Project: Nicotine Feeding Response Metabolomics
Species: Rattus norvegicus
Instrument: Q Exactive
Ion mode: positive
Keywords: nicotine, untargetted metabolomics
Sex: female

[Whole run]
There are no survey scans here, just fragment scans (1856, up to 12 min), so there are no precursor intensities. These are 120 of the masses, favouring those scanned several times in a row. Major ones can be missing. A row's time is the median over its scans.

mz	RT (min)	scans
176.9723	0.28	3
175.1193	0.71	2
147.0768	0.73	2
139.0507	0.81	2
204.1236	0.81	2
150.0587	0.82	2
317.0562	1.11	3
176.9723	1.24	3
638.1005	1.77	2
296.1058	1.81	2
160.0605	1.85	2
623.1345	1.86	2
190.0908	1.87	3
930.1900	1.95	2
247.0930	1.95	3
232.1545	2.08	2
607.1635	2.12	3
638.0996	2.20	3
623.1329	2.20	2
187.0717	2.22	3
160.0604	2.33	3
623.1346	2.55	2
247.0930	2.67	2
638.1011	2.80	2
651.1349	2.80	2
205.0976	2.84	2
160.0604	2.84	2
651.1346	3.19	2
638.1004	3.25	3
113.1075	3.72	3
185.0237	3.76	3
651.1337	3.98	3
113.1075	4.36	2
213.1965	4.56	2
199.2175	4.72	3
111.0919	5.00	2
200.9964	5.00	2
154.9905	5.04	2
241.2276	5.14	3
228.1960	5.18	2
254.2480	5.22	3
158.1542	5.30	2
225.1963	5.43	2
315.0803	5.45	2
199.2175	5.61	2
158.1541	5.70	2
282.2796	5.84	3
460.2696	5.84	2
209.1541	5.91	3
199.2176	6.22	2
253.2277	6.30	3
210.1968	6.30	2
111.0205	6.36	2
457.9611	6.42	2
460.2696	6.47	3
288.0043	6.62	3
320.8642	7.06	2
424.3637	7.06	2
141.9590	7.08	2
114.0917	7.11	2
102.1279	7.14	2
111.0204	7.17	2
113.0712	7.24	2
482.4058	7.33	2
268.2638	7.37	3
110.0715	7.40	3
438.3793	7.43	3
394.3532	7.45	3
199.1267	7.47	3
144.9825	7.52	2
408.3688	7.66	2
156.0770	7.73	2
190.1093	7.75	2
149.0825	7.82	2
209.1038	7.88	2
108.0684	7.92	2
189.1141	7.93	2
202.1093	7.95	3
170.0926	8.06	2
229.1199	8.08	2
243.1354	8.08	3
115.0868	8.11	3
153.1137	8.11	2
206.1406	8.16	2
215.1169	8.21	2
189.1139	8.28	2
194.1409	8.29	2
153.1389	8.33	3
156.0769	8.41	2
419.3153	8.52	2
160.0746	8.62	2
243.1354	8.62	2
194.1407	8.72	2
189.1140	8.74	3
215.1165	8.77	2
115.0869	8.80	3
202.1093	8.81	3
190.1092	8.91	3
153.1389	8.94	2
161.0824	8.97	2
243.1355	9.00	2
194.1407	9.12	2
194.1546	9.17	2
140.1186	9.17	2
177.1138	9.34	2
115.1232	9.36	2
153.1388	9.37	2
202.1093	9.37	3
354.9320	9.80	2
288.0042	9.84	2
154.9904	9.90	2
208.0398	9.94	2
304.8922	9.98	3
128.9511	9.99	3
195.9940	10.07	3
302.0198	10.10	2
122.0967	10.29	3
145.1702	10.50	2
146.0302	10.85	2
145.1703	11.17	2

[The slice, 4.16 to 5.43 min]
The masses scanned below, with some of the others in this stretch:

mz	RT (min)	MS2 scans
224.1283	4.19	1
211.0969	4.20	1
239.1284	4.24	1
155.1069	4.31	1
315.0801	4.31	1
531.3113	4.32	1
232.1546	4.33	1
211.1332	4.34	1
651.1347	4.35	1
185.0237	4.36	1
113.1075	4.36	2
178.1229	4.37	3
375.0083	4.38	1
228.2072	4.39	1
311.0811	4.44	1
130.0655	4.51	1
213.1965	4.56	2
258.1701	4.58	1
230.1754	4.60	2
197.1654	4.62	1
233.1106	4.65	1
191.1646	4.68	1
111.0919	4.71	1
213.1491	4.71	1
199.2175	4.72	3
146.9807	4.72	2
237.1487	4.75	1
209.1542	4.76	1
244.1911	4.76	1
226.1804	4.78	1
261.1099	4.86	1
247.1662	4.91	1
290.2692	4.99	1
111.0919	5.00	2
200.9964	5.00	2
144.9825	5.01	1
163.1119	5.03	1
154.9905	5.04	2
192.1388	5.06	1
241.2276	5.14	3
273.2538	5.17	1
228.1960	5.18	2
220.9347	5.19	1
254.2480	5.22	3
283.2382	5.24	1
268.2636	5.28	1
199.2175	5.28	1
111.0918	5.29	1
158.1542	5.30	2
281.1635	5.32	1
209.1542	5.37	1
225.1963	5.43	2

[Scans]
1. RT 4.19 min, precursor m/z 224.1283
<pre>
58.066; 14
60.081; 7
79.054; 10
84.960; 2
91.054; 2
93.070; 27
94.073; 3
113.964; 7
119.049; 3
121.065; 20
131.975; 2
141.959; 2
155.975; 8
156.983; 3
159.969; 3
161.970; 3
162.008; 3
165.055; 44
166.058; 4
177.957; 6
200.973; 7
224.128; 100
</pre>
The ion is C12H18NO3+. Confidence 1.00.
Peak assignments:
- m/z 58.066 C3H8N+
- m/z 60.081 C3H10N+
- m/z 79.054 C6H7+
- m/z 91.054 C7H7+
- m/z 93.070 C7H9+
- m/z 119.049 C8H7O+
- m/z 121.065 C8H9O+
- m/z 165.055 C9H9O3+
- m/z 224.128 C12H18NO3+ (precursor)

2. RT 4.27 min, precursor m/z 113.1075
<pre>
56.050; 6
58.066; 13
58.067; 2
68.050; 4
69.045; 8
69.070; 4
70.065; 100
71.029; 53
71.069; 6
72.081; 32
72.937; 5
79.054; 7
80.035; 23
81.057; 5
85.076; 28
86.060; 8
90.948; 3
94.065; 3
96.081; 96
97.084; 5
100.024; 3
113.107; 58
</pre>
The ion is C6H13N2+. Confidence 1.00.
Peak assignments:
- m/z 56.050 C3H6N+
- m/z 58.066 C3H8N+
- m/z 68.050 C4H6N+
- m/z 69.045 C3H5N2+
- m/z 70.065 C4H8N+
- m/z 72.081 C4H10N+
- m/z 85.076 C4H9N2+
- m/z 96.081 C6H10N+
- m/z 113.107 C6H13N2+ (precursor)

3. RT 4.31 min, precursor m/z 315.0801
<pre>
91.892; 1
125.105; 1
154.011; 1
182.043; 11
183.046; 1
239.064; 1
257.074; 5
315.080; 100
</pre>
[M+Na]+ of C10H16N2O8: EDTA, O=C(O)CN(CCN(CC(=O)O)CC(=O)O)CC(=O)O, or an isomer much like it. Confidence 0.95. Class: Carboxylic acids and derivatives.
Peak assignments:
- m/z 154.011 C4H5NNaO4+
- m/z 182.043 C6H9NNaO4+
- m/z 239.064 C8H12N2NaO5+
- m/z 257.074 C8H14N2NaO6+
- m/z 315.080 C10H16N2NaO8+ (precursor)
Structure candidates for C10H16N2O8 [M+Na]+, most likely first:
- EDTA, O=C(O)CN(CCN(CC(=O)O)CC(=O)O)CC(=O)O (0.45)
- something else (0.55)

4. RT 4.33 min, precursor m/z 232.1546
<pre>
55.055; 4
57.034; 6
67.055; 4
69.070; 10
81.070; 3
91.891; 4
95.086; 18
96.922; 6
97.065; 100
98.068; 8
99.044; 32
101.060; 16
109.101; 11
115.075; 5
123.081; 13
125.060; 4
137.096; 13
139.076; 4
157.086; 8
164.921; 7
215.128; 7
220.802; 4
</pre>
The ion is C11H22NO4+. Confidence 1.00.
Peak assignments:
- m/z 57.034 C3H5O+
- m/z 67.055 C5H7+
- m/z 69.070 C5H9+
- m/z 95.086 C7H11+
- m/z 97.065 C6H9O+
- m/z 99.044 C5H7O2+
- m/z 101.060 C5H9O2+
- m/z 109.101 C8H13+
- m/z 115.075 C6H11O2+
- m/z 123.081 C8H11O+
- m/z 125.060 C7H9O2+
- m/z 137.096 C9H13O+
- m/z 157.086 C8H13O3+
- m/z 215.128 C11H19O4+

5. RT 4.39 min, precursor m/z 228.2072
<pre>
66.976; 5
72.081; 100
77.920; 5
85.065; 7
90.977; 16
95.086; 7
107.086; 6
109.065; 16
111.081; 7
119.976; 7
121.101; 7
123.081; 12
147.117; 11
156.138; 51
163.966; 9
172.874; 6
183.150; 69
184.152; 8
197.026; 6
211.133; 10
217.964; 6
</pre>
The ion is C12H26N3O+. Confidence 0.92.
Peak assignments:
- m/z 72.081 C4H10N+
- m/z 85.065 C5H9O+
- m/z 95.086 C7H11+
- m/z 107.086 C8H11+
- m/z 109.065 C7H9O+
- m/z 111.081 C7H11O+
- m/z 121.101 C9H13+
- m/z 123.081 C8H11O+
- m/z 156.138 C9H18NO+
- m/z 183.150 C10H19N2O+

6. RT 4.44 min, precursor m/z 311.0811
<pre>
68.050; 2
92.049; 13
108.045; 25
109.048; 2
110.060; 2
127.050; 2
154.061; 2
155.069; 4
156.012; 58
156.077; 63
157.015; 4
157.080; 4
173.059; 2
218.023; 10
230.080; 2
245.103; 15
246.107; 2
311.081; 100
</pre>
Neutral formula C12H14N4O4S ([M+H]+); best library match Sulfadimethoxine, SMILES COc1cc(NS(=O)(=O)c2ccc(N)cc2)nc(OC)n1. The isomer Sulfadoxine (COc1ncnc(NS(=O)(=O)c2ccc(N)cc2)c1OC) fits about as well. Compound class: Benzenoids > Benzene and substituted derivatives.
Peak assignments:
- m/z 92.049 C6H6N+
- m/z 108.045 C6H6NO+
- m/z 110.060 C6H8NO+
- m/z 127.050 C5H7N2O2+
- m/z 154.061 C6H8N3O2+
- m/z 156.012 C6H6NO2S+
- m/z 156.077 C6H10N3O2+
- m/z 218.023 C6H8N3O4S+
- m/z 245.103 C12H13N4O2+
- m/z 311.081 C12H15N4O4S+ (precursor)

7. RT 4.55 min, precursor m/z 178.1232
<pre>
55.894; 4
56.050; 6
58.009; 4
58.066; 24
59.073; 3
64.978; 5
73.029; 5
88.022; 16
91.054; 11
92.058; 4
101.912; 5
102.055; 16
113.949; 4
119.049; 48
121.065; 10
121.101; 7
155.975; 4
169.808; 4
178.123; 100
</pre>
The ion is C11H16NO+. Confidence 0.99.
Peak assignments:
- m/z 56.050 C3H6N+
- m/z 58.066 C3H8N+
- m/z 91.054 C7H7+
- m/z 119.049 C8H7O+
- m/z 121.065 C8H9O+
- m/z 121.101 C9H13+
- m/z 178.123 C11H16NO+ (precursor)
Structure candidates for C11H16NO [M]+, most likely first:
- (2-formylphenyl)methyl-trimethylazanium, C[N+](C)(C)Cc1ccccc1C=O (0.08)
- [(E)-2-(4-hydroxyphenyl)ethenyl]-trimethylazanium, C[N+](C)(C)C=Cc1ccc(O)cc1 (0.05)
- something else (0.87)

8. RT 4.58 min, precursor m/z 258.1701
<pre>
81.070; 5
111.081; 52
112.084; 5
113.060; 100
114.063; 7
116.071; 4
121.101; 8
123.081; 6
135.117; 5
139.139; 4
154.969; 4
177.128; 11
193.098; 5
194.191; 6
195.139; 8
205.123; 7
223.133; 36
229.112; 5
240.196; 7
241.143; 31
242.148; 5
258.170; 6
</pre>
Ion C13H24NO4+, likely [M+NH4]+ of C13H20O4; structure open. Confidence 0.97. Class: Lactones.
Peak assignments:
- m/z 81.070 C6H9+
- m/z 111.081 C7H11O+
- m/z 113.060 C6H9O2+
- m/z 121.101 C9H13+
- m/z 123.081 C8H11O+
- m/z 135.117 C10H15+
- m/z 177.128 C12H17O+
- m/z 195.139 C12H19O2+
- m/z 205.123 C13H17O2+
- m/z 223.133 C13H19O3+
- m/z 241.143 C13H21O4+
- m/z 258.170 C13H24NO4+ (precursor)

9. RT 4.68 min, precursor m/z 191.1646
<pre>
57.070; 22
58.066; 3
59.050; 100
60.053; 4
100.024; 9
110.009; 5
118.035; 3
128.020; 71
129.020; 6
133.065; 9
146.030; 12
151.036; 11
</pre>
Ion C10H23O3+, likely [M+H]+ of C10H22O3; structure open. Confidence 0.91. Class: Organooxygen compounds.
Peak assignments:
- m/z 57.070 C4H9+
- m/z 59.050 C3H7O+
Structure candidates for C10H22O3 [M+H]+, most likely first:
- 1-(1-butoxypropan-2-yloxy)propan-2-ol, CCCCOCC(C)OCC(C)O (0.27)
- 2-(2-butoxypropoxy)propan-1-ol, CCCCOC(C)COC(C)CO (0.05)
- 3-(3-butoxypropoxy)propan-1-ol, CCCCOCCCOCCCO (in silico) (0.03)
- 1-(2-butoxypropoxy)propan-2-ol, CCCCOC(C)COCC(C)O (0.03)
- something else (0.62)

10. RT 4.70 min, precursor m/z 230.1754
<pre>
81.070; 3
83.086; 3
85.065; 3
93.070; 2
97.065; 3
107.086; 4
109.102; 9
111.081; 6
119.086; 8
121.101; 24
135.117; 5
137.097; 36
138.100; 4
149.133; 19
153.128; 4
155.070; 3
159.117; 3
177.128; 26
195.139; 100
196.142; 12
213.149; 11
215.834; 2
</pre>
Ion C12H24NO3+, likely [M+NH4]+ of C12H20O3; structure open. Confidence 0.95. Class: Lactones.
Peak assignments:
- m/z 107.086 C8H11+
- m/z 109.102 C8H13+
- m/z 111.081 C7H11O+
- m/z 119.086 C9H11+
- m/z 121.101 C9H13+
- m/z 135.117 C10H15+
- m/z 137.097 C9H13O+
- m/z 149.133 C11H17+
- m/z 153.128 C10H17O+
- m/z 177.128 C12H17O+
- m/z 195.139 C12H19O2+
- m/z 213.149 C12H21O3+

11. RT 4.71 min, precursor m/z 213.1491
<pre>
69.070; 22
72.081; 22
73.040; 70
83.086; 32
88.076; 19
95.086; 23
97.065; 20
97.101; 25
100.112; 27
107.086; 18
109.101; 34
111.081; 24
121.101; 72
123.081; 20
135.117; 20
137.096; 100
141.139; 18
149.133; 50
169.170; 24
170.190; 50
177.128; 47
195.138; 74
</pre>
Tentative composition C12H21O3+. Confidence 0.86.
Peak assignments:
- m/z 69.070 C5H9+
- m/z 83.086 C6H11+
- m/z 95.086 C7H11+
- m/z 97.065 C6H9O+
- m/z 97.101 C7H13+
- m/z 107.086 C8H11+
- m/z 109.101 C8H13+
- m/z 111.081 C7H11O+
- m/z 121.101 C9H13+
- m/z 123.081 C8H11O+
- m/z 135.117 C10H15+
- m/z 137.096 C9H13O+
- m/z 149.133 C11H17+
- m/z 177.128 C12H17O+
- m/z 195.138 C12H19O2+

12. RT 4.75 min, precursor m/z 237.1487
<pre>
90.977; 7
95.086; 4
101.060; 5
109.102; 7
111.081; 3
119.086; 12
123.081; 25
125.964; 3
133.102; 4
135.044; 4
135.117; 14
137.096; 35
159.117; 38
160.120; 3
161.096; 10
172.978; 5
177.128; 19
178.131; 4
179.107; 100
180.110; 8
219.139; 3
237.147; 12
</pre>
The ion is C14H21O3+. Confidence 1.00.
Peak assignments:
- m/z 95.086 C7H11+
- m/z 101.060 C5H9O2+
- m/z 109.102 C8H13+
- m/z 119.086 C9H11+
- m/z 123.081 C8H11O+
- m/z 135.044 C8H7O2+
- m/z 135.117 C10H15+
- m/z 137.096 C9H13O+
- m/z 159.117 C12H15+
- m/z 161.096 C11H13O+
- m/z 177.128 C12H17O+
- m/z 179.107 C11H15O2+
- m/z 237.147 C14H21O3+ (precursor)

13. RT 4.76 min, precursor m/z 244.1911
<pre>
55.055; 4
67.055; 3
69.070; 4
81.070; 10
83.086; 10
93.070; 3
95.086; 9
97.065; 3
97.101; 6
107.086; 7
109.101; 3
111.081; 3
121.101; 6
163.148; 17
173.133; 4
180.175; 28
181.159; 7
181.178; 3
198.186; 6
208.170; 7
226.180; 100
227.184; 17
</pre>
Ion C13H26NO3+, likely [M+H]+ of C13H25NO3; structure open. Confidence 0.98. Class: Fatty Acyls.
Peak assignments:
- m/z 69.070 C5H9+
- m/z 81.070 C6H9+
- m/z 83.086 C6H11+
- m/z 95.086 C7H11+
- m/z 97.101 C7H13+
- m/z 107.086 C8H11+
- m/z 121.101 C9H13+
- m/z 163.148 C12H19+
- m/z 180.175 C12H22N+
- m/z 181.159 C12H21O+
- m/z 198.186 C12H24NO+
- m/z 208.170 C13H22NO+
- m/z 226.180 C13H24NO2+
Structure candidates for C13H25NO3 [M+H]+, most likely first:
- 13-amino-13-oxotridecanoic acid, NC(=O)CCCCCCCCCCCC(=O)O (in silico) (0.21)
- something else (0.79)

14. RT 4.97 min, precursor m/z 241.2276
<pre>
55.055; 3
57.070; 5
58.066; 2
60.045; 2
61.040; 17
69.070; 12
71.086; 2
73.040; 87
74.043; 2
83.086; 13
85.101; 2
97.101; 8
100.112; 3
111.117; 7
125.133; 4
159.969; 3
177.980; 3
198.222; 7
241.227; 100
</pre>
Ion C14H29N2O+, likely [M+H]+ of C14H28N2O; structure open. Confidence 0.90.
Peak assignments:
- m/z 57.070 C4H9+
- m/z 69.070 C5H9+
- m/z 73.040 C2H5N2O+
- m/z 83.086 C6H11+
- m/z 97.101 C7H13+
- m/z 111.117 C8H15+
- m/z 125.133 C9H17+
- m/z 198.222 C13H28N+
- m/z 241.227 C14H29N2O+ (precursor)
Structure candidates for C14H28N2O [M+H]+, most likely first:
- 4-undecylimidazolidin-2-one, CCCCCCCCCCCC1CNC(=O)N1 (0.08)
- 5,5-dipentyl-1,3-diazinan-2-one, CCCCCC1(CCCCC)CNC(=O)NC1 (0.07)
- 4,5,6-tri(propan-2-yl)-1,3-diazepan-2-one, CC(C)C1CNC(=O)NC(C(C)C)C1C(C)C (0.04)
- CCCCCC1(CCCCC)CCNC(=O)N1 (in silico) (0.03)
- something else (0.78)

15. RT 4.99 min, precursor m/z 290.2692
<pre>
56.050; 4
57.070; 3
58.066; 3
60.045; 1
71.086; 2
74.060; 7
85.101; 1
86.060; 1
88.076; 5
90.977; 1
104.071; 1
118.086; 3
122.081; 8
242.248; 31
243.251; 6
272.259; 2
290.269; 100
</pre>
The ion is C16H36NO3+. Confidence 0.99. Class: Organonitrogen compounds.
Peak assignments:
- m/z 56.050 C3H6N+
- m/z 57.070 C4H9+
- m/z 58.066 C3H8N+
- m/z 71.086 C5H11+
- m/z 74.060 C3H8NO+
- m/z 88.076 C4H10NO+
- m/z 118.086 C5H12NO2+
- m/z 122.081 C4H12NO3+
- m/z 242.248 C15H32NO+
- m/z 272.259 C16H34NO2+
- m/z 290.269 C16H36NO3+ (precursor)

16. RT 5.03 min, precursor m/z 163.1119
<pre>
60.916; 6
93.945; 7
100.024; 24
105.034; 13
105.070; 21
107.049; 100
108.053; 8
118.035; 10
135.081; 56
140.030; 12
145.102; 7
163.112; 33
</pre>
The ion is C11H15O+. Confidence 1.00.
Peak assignments:
- m/z 105.034 C7H5O+
- m/z 105.070 C8H9+
- m/z 107.049 C7H7O+
- m/z 135.081 C9H11O+
- m/z 145.102 C11H13+
- m/z 163.112 C11H15O+ (precursor)

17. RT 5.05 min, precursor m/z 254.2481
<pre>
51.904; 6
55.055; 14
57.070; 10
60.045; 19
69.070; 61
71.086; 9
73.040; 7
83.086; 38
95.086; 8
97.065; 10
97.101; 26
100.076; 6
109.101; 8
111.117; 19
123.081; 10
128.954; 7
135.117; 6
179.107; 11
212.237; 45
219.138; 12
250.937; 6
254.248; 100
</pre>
The ion is C16H32NO+. Confidence 1.00.
Peak assignments:
- m/z 55.055 C4H7+
- m/z 57.070 C4H9+
- m/z 60.045 C2H6NO+
- m/z 69.070 C5H9+
- m/z 71.086 C5H11+
- m/z 83.086 C6H11+
- m/z 95.086 C7H11+
- m/z 97.065 C6H9O+
- m/z 97.101 C7H13+
- m/z 100.076 C5H10NO+
- m/z 109.101 C8H13+
- m/z 111.117 C8H15+
- m/z 123.081 C8H11O+
- m/z 135.117 C10H15+
- m/z 212.237 C14H30N+
- m/z 254.248 C16H32NO+ (precursor)
Structure candidates, most likely first:
- N-[(Z)-tetradec-9-enyl]acetamide, CCCCC=CCCCCCCCCNC(C)=O as [M+H]+ (0.12)
- N-(3-hydroxytetradecan-2-yl)acetamide, CCCCCCCCCCCC(O)C(C)NC(C)=O as [M+H-H2O]+ (0.07)
- something else (0.81)

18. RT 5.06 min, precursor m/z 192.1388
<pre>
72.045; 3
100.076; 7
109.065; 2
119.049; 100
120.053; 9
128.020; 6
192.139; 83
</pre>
The ion is C12H18NO+. Confidence 1.00. Class: Benzene and substituted derivatives.
Peak assignments:
- m/z 100.076 C5H10NO+
- m/z 119.049 C8H7O+
- m/z 192.139 C12H18NO+ (precursor)

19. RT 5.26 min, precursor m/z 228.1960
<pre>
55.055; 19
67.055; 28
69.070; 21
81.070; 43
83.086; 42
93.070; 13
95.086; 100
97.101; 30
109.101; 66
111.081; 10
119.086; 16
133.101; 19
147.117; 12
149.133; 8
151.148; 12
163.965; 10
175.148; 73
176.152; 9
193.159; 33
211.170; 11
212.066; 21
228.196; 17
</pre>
The ion is C13H26NO2+. Confidence 1.00. Class: Fatty Acyls.
Peak assignments:
- m/z 55.055 C4H7+
- m/z 67.055 C5H7+
- m/z 69.070 C5H9+
- m/z 81.070 C6H9+
- m/z 83.086 C6H11+
- m/z 93.070 C7H9+
- m/z 95.086 C7H11+
- m/z 97.101 C7H13+
- m/z 109.101 C8H13+
- m/z 111.081 C7H11O+
- m/z 119.086 C9H11+
- m/z 133.101 C10H13+
- m/z 147.117 C11H15+
- m/z 149.133 C11H17+
- m/z 151.148 C11H19+
- m/z 175.148 C13H19+
- m/z 193.159 C13H21O+
- m/z 211.170 C13H23O2+
- m/z 228.196 C13H26NO2+ (precursor)

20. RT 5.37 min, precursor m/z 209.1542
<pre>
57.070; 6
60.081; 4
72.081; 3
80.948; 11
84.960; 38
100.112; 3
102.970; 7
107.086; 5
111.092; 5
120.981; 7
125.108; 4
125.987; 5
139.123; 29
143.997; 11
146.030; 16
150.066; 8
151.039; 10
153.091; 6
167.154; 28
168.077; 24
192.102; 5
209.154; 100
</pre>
The ion is C13H21O2+. A better scan would help confirm this. Some main peaks are unassigned, so the spectrum may be mixed.

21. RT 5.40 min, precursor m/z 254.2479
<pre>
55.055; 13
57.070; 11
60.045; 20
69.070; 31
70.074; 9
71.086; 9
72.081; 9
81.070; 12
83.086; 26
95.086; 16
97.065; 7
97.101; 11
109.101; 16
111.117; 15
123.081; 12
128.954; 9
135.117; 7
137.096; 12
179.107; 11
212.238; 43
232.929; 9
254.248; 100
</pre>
Ion C16H32NO+, likely [M+H]+ of C16H31NO; structure open. Confidence 0.85.
Peak assignments:
- m/z 55.055 C4H7+
- m/z 57.070 C4H9+
- m/z 60.045 C2H6NO+
- m/z 69.070 C5H9+
- m/z 71.086 C5H11+
- m/z 72.081 C4H10N+
- m/z 81.070 C6H9+
- m/z 83.086 C6H11+
- m/z 95.086 C7H11+
- m/z 97.065 C6H9O+
- m/z 97.101 C7H13+
- m/z 109.101 C8H13+
- m/z 111.117 C8H15+
- m/z 123.081 C8H11O+
- m/z 135.117 C10H15+
- m/z 137.096 C9H13O+
- m/z 212.238 C14H30N+
- m/z 254.248 C16H32NO+ (precursor)
Structure candidates for C16H31NO [M+H]+, most likely first:
- N-[(E)-tetradec-2-enyl]acetamide, CCCCCCCCCCCC=CCNC(C)=O (0.22)
- something else (0.78)

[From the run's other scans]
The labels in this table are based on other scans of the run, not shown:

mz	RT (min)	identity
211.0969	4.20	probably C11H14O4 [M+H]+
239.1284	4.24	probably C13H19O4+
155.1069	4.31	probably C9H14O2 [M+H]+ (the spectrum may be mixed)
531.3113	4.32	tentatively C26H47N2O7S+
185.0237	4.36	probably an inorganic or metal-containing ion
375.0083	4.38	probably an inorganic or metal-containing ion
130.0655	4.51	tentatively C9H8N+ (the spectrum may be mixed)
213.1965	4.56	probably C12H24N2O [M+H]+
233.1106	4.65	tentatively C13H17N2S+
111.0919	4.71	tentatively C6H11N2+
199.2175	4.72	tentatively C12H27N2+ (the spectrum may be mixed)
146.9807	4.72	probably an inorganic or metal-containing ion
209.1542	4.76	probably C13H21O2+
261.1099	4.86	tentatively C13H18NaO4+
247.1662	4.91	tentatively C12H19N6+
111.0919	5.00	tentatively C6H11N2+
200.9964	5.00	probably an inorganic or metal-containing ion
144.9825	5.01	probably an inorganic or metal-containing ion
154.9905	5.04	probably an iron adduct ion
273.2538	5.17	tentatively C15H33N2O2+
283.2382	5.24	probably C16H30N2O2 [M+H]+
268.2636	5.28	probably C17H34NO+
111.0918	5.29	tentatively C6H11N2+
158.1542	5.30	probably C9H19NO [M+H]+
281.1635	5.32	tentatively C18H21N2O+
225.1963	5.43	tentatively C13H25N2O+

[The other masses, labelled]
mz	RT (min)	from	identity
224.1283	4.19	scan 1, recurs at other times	C12H18NO3+ (perhaps background, or a peak's tail)
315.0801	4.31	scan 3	EDTA or an isomer, C10H16N2O8 [M+Na]+, usually a lab contaminant
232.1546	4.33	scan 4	C11H22NO4+
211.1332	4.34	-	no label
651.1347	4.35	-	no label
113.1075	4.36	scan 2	C6H13N2+
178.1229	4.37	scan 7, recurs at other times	C11H16NO+ (perhaps background, or a peak's tail)
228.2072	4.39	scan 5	C12H26N3O+
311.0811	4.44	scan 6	putatively Sulfadimethoxine or an isomer, C12H14N4O4S [M+H]+, often an added standard
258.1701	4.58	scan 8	probably C13H20O4 [M+NH4]+
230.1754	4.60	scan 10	probably C12H20O3 [M+NH4]+
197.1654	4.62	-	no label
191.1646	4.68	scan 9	probably C10H22O3 [M+H]+
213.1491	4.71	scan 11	tentatively C12H21O3+
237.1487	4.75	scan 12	C14H21O3+
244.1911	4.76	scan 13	probably C13H25NO3 [M+H]+
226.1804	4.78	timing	probably [M+H-H2O]+ of the molecule that gives 244.1911 (C13H25NO3)
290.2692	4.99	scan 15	C16H36NO3+
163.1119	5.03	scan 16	C11H15O+
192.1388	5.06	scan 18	C12H18NO+
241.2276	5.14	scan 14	probably C14H28N2O [M+H]+
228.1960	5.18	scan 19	C13H26NO2+
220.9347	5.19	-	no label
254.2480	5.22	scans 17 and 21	probably C16H31NO [M+H]+
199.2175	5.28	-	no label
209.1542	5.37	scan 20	probably C13H21O2+ (the spectrum may be mixed)

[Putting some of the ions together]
- At 4.76 min, 2 masses probably come from one molecule, C13H25NO3: 244.1911 [M+H]+ and 226.1804 [M+H-H2O]+.